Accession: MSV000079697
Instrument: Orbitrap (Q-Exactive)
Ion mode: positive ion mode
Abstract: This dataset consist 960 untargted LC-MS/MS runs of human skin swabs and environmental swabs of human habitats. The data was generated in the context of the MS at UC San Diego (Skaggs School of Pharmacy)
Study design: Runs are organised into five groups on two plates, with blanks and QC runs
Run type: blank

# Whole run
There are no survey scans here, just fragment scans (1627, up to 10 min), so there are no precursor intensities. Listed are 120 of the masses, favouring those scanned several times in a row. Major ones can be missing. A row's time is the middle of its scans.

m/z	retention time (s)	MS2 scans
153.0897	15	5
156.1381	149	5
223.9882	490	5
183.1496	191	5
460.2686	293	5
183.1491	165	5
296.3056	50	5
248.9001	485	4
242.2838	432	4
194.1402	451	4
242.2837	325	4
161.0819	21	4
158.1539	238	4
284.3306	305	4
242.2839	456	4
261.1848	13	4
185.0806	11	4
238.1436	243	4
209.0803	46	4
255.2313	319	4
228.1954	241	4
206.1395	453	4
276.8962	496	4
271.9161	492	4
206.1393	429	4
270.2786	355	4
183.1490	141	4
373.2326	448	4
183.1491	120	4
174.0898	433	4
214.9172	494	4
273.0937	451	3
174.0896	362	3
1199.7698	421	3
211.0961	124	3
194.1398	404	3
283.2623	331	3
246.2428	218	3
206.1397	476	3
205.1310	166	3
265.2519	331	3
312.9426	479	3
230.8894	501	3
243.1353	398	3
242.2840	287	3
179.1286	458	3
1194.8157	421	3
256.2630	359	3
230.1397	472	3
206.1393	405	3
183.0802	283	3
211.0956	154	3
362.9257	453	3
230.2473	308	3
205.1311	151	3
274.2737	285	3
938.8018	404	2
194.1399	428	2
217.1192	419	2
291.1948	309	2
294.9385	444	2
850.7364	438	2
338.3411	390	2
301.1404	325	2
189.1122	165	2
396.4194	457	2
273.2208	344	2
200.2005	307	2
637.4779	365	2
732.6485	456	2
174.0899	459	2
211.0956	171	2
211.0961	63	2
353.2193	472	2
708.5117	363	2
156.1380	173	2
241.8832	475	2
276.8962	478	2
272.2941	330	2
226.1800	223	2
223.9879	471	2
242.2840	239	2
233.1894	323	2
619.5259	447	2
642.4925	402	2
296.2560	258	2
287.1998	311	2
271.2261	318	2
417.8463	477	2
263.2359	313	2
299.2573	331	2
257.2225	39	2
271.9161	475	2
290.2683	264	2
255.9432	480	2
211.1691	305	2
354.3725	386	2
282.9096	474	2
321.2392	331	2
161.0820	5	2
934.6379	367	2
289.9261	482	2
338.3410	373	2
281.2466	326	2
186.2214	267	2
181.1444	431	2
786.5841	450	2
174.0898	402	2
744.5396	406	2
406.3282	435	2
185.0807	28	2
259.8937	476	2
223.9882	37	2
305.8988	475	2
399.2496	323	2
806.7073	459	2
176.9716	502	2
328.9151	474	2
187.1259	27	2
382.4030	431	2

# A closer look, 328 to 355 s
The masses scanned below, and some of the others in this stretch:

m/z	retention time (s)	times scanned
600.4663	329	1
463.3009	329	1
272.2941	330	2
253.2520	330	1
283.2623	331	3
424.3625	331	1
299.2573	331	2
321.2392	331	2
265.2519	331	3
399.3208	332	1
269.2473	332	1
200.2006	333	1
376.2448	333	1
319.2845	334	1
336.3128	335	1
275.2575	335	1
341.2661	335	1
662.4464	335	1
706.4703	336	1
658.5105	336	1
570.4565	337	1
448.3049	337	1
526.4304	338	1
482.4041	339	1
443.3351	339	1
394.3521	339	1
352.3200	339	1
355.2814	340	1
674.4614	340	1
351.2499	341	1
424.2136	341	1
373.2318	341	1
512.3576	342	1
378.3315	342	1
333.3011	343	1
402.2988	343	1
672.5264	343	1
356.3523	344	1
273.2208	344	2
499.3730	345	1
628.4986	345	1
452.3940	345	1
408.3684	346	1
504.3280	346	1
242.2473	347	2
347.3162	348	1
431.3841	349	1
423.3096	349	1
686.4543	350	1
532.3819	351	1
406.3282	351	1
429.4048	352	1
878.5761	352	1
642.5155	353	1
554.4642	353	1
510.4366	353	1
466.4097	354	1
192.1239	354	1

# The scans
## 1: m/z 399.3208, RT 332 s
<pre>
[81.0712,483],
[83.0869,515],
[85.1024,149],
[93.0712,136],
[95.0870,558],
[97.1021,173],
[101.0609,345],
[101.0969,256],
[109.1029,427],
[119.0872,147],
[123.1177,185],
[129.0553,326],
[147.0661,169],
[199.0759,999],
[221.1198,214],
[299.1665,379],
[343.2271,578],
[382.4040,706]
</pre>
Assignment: Best ion formula, uncertain: C22H43N2O4+. Another ion of the same compound would help confirm this.

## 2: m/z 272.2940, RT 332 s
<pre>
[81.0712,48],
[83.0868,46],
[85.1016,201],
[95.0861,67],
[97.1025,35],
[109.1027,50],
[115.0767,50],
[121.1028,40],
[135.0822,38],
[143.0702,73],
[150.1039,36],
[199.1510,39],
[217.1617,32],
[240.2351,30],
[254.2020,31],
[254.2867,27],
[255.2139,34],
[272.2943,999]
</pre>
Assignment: Best ion formula, uncertain: C17H38NO+.

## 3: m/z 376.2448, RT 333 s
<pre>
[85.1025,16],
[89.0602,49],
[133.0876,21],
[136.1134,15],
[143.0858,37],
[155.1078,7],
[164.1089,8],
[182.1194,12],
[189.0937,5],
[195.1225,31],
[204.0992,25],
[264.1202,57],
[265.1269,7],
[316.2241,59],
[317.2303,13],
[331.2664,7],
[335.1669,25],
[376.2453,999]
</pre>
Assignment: Ion C20H35NNaO4+, likely [M+Na]+ of C20H35NO4; structure open. Estimated probability 0.79.
Peaks: 376.2453 = C20H35NNaO4+ precursor; 316.2241 = C18H31NNaO2+ loss of C2H4O2; 264.1202 = C12H19NNaO4+; 204.0992 = C10H15NNaO2+; 155.1078 = C9H15O2+; 143.0858 = C11H11+

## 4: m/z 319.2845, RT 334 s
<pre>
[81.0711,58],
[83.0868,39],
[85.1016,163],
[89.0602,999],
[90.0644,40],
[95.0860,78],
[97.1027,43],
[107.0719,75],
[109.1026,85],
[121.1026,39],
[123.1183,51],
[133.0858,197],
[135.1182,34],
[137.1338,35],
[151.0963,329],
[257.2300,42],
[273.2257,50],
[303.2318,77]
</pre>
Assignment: [M+H]+ of C18H38O4; a weak lead is Triethylene Glycol Monododecyl Ether, CCCCCCCCCCCCOCCOCCOCCO or something close to it. Another ion of the same compound would help confirm this. Estimated probability 0.52.
Peaks: 151.0963 = C6H15O4+; 95.0860 = C7H11+; 85.1016 = C6H13+

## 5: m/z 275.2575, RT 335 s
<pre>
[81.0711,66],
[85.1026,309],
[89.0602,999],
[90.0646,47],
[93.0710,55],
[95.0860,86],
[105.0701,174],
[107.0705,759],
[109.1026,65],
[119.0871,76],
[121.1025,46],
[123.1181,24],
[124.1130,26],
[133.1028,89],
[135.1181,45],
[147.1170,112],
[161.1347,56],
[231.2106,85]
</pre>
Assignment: Ion C16H35O3+, likely [M+H]+ of C16H34O3; structure open. A better scan would help confirm this. Estimated probability 0.73.
Peaks: 135.1181 = C10H15+; 107.0705 = C4H11O3+; 95.0860 = C7H11+; 93.0710 = C7H9+
Possible structures for C16H34O3 [M+H]+ (probability): 2-(2-dodecoxyethoxy)ethanol, CCCCCCCCCCCCOCCOCCO (35%); something else (65%)

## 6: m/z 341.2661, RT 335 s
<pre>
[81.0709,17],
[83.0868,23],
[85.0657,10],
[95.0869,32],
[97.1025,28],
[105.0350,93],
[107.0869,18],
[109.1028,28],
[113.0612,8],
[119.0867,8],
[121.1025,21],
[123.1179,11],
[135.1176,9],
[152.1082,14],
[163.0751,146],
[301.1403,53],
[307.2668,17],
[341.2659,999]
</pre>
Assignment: Elutes with scan 4, and the two masses fit one molecule, C18H38O4, as [M+H]+ there and [M+Na]+ here. Going by this scan only: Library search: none. No confident formula. Small ions: 135.1176 C10H15+, 123.1179 C9H15+, 119.0867 C9H11+, 85.0657 C5H9O+, 81.0709 C6H9+.

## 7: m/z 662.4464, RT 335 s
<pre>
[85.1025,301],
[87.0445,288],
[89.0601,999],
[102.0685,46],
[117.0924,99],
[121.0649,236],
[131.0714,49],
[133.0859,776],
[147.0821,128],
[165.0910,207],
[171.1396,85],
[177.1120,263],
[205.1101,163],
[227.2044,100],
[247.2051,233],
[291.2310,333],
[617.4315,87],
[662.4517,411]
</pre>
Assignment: [M+NH4]+ of C34H60O11; best candidate, uncertain: CCCCCCCCCc1ccc(OCCOCCOCCOCCOCCOCCOCCOCCOCCC(=O)O)cc1. Estimated probability 0.55.
Peaks: 662.4517 = C34H64NO11+ precursor; 247.2051 = C17H27O+; 205.1101 = C12H15NO2+•; 177.1120 = C8H17O4+; 165.0910 = C10H13O2+; 133.0859 = C6H13O3+; 131.0714 = C6H11O3+; 121.0649 = C8H9O+; 89.0601 = C4H9O2+; 87.0445 = C4H7O2+
Possible structures for C34H60O11 [M+NH4]+ (probability): CCCCCCCCCc1ccc(OCCOCCOCCOCCOCCOCCOCCOCCOCCC(=O)O)cc1 (55%); CCCCCCCCCc1ccc(OCCOCCOCCOCCOCCOCCOCCOCCOCC(=O)OC)cc1 (5%); CCCCCCCCc1ccc(OCCOCCOCCOCCOCCOCCOCCOCCOCCOCC=O)cc1 (3%); something else (37%)

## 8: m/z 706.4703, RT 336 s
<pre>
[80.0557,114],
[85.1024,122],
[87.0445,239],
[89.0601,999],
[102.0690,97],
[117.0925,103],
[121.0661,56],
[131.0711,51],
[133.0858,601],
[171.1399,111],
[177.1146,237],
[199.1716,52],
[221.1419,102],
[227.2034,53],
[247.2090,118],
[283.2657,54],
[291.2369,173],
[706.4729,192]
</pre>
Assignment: The ion is C36H68NO12+. A better scan would help confirm this. Estimated probability 0.90.
Peaks: 706.4729 = C36H68NO12+ precursor; 221.1419 = C13H19NO2+•; 177.1146 = C11H15NO+•; 133.0858 = C6H13O3+; 131.0711 = C6H11O3+; 89.0601 = C4H9O2+; 87.0445 = C4H7O2+; 85.1024 = C6H13+

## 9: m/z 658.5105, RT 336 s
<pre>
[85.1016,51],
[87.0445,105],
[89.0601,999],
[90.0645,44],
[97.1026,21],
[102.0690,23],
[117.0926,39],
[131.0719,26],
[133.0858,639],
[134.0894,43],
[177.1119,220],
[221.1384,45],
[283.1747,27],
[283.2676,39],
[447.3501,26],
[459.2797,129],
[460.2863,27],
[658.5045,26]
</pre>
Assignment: Ion C33H72NO11+, likely [M+NH4]+ of C33H68O11; structure open. Estimated probability 0.77.
Peaks: 658.5045 = C33H72NO11+ precursor; 459.2797 = C20H43O11+; 221.1384 = C10H21O5+; 177.1119 = C8H17O4+; 133.0858 = C6H13O3+; 89.0601 = C4H9O2+; 87.0445 = C4H7O2+; 85.1016 = C6H13+
Possible structures for C33H68O11 [M+NH4]+ (probability): C13-Alcohol-10-ethoxylate, CCCCCCCCCCCCCOCCOCCOCCOCCOCCOCCOCCOCCOCCOCCO (23%); CCCCCCCCCCCC(C)OCCOCCOCCOCCOCCOCCOCCOCCOCCOCCO (20%); CC(C)CCCCCCCCCCOCCOCCOCCOCCOCCOCCOCCOCCOCCOCCO (5%); something else (52%)

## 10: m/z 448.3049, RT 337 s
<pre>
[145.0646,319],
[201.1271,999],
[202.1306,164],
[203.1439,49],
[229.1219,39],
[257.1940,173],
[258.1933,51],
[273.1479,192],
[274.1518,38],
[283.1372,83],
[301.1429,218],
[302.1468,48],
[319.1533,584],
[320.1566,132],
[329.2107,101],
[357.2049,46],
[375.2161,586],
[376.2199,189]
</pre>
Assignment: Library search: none. Ranked ion formulas (unconfirmed): C26H42NO5+ 0.71. Assuming C26H42NO5+: assigned product ions: 375.2161 C22H31O5+, 329.2107 C21H29O3+, 319.1533 C18H23O5+, 273.1479 C17H21O3+, 203.1439 C14H19O+, 201.1271 C14H17O+, 145.0646 C10H9O+.

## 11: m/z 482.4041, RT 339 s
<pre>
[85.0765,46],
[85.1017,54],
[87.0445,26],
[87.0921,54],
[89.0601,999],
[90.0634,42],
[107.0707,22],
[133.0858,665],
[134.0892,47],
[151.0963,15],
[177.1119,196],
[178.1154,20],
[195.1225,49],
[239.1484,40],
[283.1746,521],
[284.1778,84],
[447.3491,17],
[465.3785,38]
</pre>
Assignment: Ion C25H56NO7+, likely [M+NH4]+ of C25H52O7; structure open. Estimated probability 0.87. Likely class: Organooxygen compounds.
Peaks: 283.1746 = C12H27O7+; 239.1484 = C10H23O6+; 195.1225 = C8H19O5+; 85.1017 = C6H13+
Possible structures for C25H52O7 [M+NH4]+ (probability): CCCCCCCCCCCCCOCCOCCOCCOCCOCCOCCO (27%); CCCCCCCCCCCC(C)OCCOCCOCCOCCOCCOCCO (in silico) (8%); something else (65%)

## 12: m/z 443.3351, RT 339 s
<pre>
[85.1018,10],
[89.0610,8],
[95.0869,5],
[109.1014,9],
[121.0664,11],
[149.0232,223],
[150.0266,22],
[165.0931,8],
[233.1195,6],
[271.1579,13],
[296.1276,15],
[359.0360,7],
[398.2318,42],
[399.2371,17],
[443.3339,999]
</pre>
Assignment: The ion is C23H48NaO6+. Another ion of the same compound would help confirm this.

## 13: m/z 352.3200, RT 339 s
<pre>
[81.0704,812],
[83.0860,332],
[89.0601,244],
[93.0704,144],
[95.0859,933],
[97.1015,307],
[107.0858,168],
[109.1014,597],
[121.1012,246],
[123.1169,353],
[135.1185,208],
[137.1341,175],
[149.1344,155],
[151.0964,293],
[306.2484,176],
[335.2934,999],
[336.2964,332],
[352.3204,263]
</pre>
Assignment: The ion is C22H42NO2+. Estimated probability 1.00.
Peaks: 352.3204 = C22H42NO2+ precursor; 123.1169 = C9H15+; 121.1012 = C9H13+; 109.1014 = C8H13+; 107.0858 = C8H11+; 97.1015 = C7H13+; 95.0859 = C7H11+; 93.0704 = C7H9+; 83.0860 = C6H11+; 81.0704 = C6H9+

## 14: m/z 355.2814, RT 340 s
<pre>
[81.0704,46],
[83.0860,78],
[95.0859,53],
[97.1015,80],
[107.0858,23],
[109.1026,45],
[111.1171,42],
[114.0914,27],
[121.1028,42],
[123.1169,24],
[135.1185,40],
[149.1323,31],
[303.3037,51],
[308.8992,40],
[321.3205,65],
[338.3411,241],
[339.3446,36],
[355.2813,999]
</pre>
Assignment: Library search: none. No confident formula. Small ions: 149.1323 C11H17+, 123.1169 C9H15+, 111.1171 C8H15+, 107.0858 C8H11+, 97.1015 C7H13+, 95.0859 C7H11+, 83.0860 C6H11+, 81.0704 C6H9+.

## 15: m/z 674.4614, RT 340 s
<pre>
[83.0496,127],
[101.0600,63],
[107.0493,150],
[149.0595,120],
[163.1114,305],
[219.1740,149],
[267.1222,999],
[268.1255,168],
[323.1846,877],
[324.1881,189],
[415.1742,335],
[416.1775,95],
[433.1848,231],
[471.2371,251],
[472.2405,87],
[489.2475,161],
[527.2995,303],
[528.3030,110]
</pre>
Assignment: [M+NH4]+ of C39H60O8, probably CC(C)(C)c1cc(CCC(=O)OCC(CO)(CO)COC(=O)CCc2cc(C(C)(C)C)c(O)c(C(C)(C)C)c2)cc(C(C)(C)C)c1O. Estimated probability 0.76. Likely class: Benzene and substituted derivatives.
Peaks: 489.2475 = C27H37O8+; 433.1848 = C23H29O8+; 323.1846 = C18H27O5+; 267.1222 = C14H19O5+; 219.1740 = C15H23O+ from *Cc1cc(C(C)(C)C)c(O)c(C(C)(C)C)c1; 163.1114 = C11H15O+; 149.0595 = C9H9O2+; 107.0493 = C7H7O+ hydroxybenzyl; 101.0600 = C5H9O2+; 83.0496 = C5H7O+
Possible structures for C39H60O8 [M+NH4]+ (probability): CC(C)(C)c1cc(CCC(=O)OCC(CO)(CO)COC(=O)CCc2cc(C(C)(C)C)c(O)c(C(C)(C)C)c2)cc(C(C)(C)C)c1O (76%); something else (24%)

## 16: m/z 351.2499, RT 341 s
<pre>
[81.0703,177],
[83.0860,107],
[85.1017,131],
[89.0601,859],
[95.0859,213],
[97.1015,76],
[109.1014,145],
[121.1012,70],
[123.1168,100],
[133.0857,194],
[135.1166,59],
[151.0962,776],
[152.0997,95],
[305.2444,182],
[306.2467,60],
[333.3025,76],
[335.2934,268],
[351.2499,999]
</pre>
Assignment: Ion C19H36NaO4+, likely [M+Na]+ of C19H36O4; structure open. Estimated probability 0.83.
Peaks: 351.2499 = C19H36NaO4+ precursor; 305.2444 = C18H34NaO2+ loss of CH2O2; 151.0962 = C6H15O4+; 135.1166 = C10H15+; 123.1168 = C9H15+; 121.1012 = C9H13+; 109.1014 = C8H13+; 97.1015 = C7H13+; 95.0859 = C7H11+; 85.1017 = C6H13+; 83.0860 = C6H11+; 81.0703 = C6H9+

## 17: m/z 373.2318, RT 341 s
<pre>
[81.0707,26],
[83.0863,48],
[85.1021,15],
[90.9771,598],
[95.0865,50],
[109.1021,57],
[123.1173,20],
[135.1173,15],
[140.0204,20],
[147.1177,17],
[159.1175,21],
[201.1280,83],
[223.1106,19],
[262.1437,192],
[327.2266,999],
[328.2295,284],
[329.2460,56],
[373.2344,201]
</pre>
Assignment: Elutes with scan 16, and the two masses fit one molecule, C19H36O4, as [M+Na]+ there and [M+2Na-H]+ here. Without that clue: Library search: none. No confident formula. Losses from the precursor: CH2O2 to 327.2266. Small ions: 109.1021 C8H13+.

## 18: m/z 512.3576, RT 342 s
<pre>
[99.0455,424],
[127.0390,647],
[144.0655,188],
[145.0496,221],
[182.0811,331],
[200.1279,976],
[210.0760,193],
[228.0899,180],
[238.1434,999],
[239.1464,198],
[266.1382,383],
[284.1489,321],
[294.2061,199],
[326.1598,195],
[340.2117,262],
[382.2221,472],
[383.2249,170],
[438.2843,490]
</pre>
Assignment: Best ion formula, uncertain: C28H50NO7+. Estimated probability 0.64.
Peaks: 438.2843 = C24H40NO6+ loss of C4H10O; 382.2221 = C20H32NO6+; 340.2117 = C18H30NO5+; 326.1598 = C16H24NO6+; 294.2061 = C17H28NO3+; 284.1489 = C14H22NO5+; 266.1382 = C14H20NO4+; 238.1434 = C13H20NO3+; 210.0760 = C10H12NO4+; 200.1279 = C10H18NO3+; 182.0811 = C9H12NO3+; 145.0496 = C6H9O4+; 144.0655 = C6H10NO3+; 127.0390 = C6H7O3+

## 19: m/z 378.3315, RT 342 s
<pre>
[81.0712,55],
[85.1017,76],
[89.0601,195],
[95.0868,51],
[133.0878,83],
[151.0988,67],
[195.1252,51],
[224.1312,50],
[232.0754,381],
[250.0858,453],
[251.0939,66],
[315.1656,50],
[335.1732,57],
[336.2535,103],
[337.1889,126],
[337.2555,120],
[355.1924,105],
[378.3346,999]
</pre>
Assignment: Best ion formula, uncertain: C22H45NNaO2+. Another ion of the same compound would help confirm this. Much of the strong signal is not assigned to this ion.

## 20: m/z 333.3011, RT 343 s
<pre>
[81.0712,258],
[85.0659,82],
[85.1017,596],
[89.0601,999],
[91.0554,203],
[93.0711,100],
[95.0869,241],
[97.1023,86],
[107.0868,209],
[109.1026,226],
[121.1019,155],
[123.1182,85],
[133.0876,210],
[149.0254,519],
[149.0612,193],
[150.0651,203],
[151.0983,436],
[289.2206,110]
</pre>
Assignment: The ion is C19H41O4+. A better scan would help confirm this.

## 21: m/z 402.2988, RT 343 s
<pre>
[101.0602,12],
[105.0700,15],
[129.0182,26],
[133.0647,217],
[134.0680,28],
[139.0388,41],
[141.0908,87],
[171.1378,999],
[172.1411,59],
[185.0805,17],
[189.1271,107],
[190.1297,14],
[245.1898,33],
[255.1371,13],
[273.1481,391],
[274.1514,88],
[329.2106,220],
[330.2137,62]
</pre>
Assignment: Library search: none. Ranked ion formulas (unconfirmed): C25H40NO3+ 0.88. The first would be C25H39NO3 as [M+H]+. Assuming C25H40NO3+: peaks explained: 329.2106 C21H29O3+, 273.1481 C17H21O3+, 189.1271 C13H17O+, 171.1378 C10H19O2+, 141.0908 C8H13O2+, 139.0388 C7H7O3+, 133.0647 C9H9O+.

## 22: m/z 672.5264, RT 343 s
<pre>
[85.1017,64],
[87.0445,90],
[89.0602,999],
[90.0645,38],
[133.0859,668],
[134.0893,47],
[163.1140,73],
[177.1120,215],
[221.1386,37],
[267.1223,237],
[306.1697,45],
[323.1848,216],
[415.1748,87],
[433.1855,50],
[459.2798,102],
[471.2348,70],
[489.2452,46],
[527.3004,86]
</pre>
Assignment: Ion C34H74NO11+, likely [M+NH4]+ of C34H70O11; structure open. A better scan would help confirm this. Estimated probability 0.71.
Peaks: 459.2798 = C20H43O11+; 323.1848 = C18H27O5+; 306.1697 = C17H24NO4+; 267.1223 = C14H19O5+; 177.1120 = C8H17O4+; 133.0859 = C6H13O3+; 89.0602 = C4H9O2+; 87.0445 = C4H7O2+; 85.1017 = C6H13+
Possible structures for C34H70O11 [M+NH4]+ (probability): CCCCCCCCCCCCCCOCCOCCOCCOCCOCCOCCOCCOCCOCCOCCO (29%); something else (71%)

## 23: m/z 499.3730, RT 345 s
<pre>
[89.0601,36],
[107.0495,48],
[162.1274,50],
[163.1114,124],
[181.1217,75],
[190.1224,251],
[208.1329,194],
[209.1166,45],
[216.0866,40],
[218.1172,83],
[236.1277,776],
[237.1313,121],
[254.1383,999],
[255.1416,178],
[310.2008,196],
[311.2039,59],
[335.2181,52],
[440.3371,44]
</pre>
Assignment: Best ion formula, uncertain: C27H51N2O6+. Estimated probability 0.61.
Peaks: 440.3371 = C25H46NO5+ loss of C2H5NO; 335.2181 = C15H31N2O6+; 310.2008 = C17H28NO4+; 254.1383 = C13H20NO4+; 236.1277 = C13H18NO3+; 218.1172 = C13H16NO2+; 216.0866 = C9H14NO5+; 209.1166 = C12H17O3+; 208.1329 = C12H18NO2+; 190.1224 = C12H16NO+; 163.1114 = C11H15O+; 162.1274 = C11H16N+; 107.0495 = C7H7O+

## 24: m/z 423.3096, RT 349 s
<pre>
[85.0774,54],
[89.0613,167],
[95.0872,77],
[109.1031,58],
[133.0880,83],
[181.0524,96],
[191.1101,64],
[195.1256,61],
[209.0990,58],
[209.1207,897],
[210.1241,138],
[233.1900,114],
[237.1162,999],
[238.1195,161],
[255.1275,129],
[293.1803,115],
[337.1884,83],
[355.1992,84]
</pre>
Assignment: Best ion formula, uncertain: C25H43O5+. Another ion of the same compound would help confirm this. Much of the strong signal is not assigned to this ion.

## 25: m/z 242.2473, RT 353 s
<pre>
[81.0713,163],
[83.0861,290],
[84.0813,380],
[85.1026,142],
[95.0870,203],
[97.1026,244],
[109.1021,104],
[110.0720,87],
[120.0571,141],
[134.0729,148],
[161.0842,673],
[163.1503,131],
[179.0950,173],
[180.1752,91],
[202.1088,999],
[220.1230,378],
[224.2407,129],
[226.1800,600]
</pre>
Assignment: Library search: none. No confident formula. Small ions: 84.0813 C5H10N+, 83.0861 C6H11+. Possible markers: 84.0813 (lysine or pipecolate immonium).

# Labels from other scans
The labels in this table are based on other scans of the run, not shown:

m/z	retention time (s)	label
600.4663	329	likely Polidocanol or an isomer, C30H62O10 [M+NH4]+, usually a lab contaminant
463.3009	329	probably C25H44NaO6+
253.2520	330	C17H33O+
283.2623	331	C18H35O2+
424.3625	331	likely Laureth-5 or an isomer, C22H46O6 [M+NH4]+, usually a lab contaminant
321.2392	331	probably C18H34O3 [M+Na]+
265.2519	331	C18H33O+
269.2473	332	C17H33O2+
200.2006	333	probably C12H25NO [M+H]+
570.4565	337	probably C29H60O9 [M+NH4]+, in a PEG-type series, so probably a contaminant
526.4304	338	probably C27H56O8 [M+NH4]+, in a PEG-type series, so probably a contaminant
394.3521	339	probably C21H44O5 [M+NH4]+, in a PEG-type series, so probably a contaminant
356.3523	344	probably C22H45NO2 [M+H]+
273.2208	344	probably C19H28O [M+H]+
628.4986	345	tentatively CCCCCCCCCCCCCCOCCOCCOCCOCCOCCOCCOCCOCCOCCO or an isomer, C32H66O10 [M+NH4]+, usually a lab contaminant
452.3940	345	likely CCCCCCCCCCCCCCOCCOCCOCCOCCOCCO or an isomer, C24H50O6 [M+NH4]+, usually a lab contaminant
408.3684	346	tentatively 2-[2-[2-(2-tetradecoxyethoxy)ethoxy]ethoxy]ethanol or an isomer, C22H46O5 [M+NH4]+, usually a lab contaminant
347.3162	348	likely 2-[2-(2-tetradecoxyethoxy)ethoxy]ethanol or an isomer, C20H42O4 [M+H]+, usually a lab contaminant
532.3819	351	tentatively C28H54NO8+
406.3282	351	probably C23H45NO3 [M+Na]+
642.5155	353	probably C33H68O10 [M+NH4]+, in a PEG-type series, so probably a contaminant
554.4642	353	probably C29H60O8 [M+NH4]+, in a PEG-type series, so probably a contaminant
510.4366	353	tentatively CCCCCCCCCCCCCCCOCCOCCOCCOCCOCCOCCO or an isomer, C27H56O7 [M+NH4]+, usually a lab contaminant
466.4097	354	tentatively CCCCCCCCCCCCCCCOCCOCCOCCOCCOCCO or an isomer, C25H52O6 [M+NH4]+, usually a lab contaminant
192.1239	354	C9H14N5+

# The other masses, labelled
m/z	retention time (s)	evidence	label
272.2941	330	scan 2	tentatively C17H38NO+
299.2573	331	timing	probably [M+H]+ of the molecule that gives 321.2392 (C18H34O3)
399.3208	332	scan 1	tentatively C22H43N2O4+
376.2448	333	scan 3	probably C20H35NO4 [M+Na]+
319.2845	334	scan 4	tentatively Triethylene Glycol Monododecyl Ether or an isomer, C18H38O4 [M+H]+, usually a lab contaminant
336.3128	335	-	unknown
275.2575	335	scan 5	probably C16H34O3 [M+H]+
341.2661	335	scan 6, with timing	probably [M+Na]+ of the molecule that gives 319.2845 (tentatively Triethylene Glycol Monododecyl Ether or an isomer), usually a lab contaminant
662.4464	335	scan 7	tentatively CCCCCCCCCc1ccc(OCCOCCOCCOCCOCCOCCOCCOCCOCCC(=O)O)cc1, C34H60O11 [M+NH4]+, usually a lab contaminant
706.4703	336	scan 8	probably C36H68NO12+
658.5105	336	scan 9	probably C33H68O11 [M+NH4]+
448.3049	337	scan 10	unknown
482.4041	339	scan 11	probably C25H52O7 [M+NH4]+, in a PEG-type series, so probably a contaminant
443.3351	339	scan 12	probably C23H48NaO6+
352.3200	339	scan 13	C22H42NO2+
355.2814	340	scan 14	unknown
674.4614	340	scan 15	likely CC(C)(C)c1cc(CCC(=O)OCC(CO)(CO)COC(=O)CCc2cc(C(C)(C)C)c(O)c(C(C)(C)C)c2)cc(C(C)(C)C)c1O, C39H60O8 [M+NH4]+, usually a lab contaminant
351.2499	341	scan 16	probably C19H36O4 [M+Na]+
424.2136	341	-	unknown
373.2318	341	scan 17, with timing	probably [M+2Na-H]+ of the molecule that gives 351.2499 (C19H36O4)
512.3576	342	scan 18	tentatively C28H50NO7+
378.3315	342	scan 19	tentatively C22H45NNaO2+ (the spectrum may be mixed)
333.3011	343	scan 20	probably C19H41O4+
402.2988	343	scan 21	unknown
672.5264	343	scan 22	probably C34H70O11 [M+NH4]+, in a PEG-type series, so probably a contaminant
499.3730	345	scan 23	tentatively C27H51N2O6+
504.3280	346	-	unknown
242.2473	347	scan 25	unknown
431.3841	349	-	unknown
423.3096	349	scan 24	tentatively C25H43O5+ (the spectrum may be mixed)
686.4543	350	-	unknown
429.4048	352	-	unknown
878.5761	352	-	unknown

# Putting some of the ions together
- At 331 s, 2 masses probably come from one molecule, C18H34O3: 321.2392 [M+Na]+ and 299.2573 [M+H]+.
- At 334 s, 2 masses probably come from one molecule, tentatively Triethylene Glycol Monododecyl Ether or an isomer (C18H38O4), usually a lab contaminant: 319.2845 [M+H]+ and 341.2661 [M+Na]+.
- At 341 s, 2 masses probably come from one molecule, C19H36O4: 351.2499 [M+Na]+ and 373.2318 [M+2Na-H]+.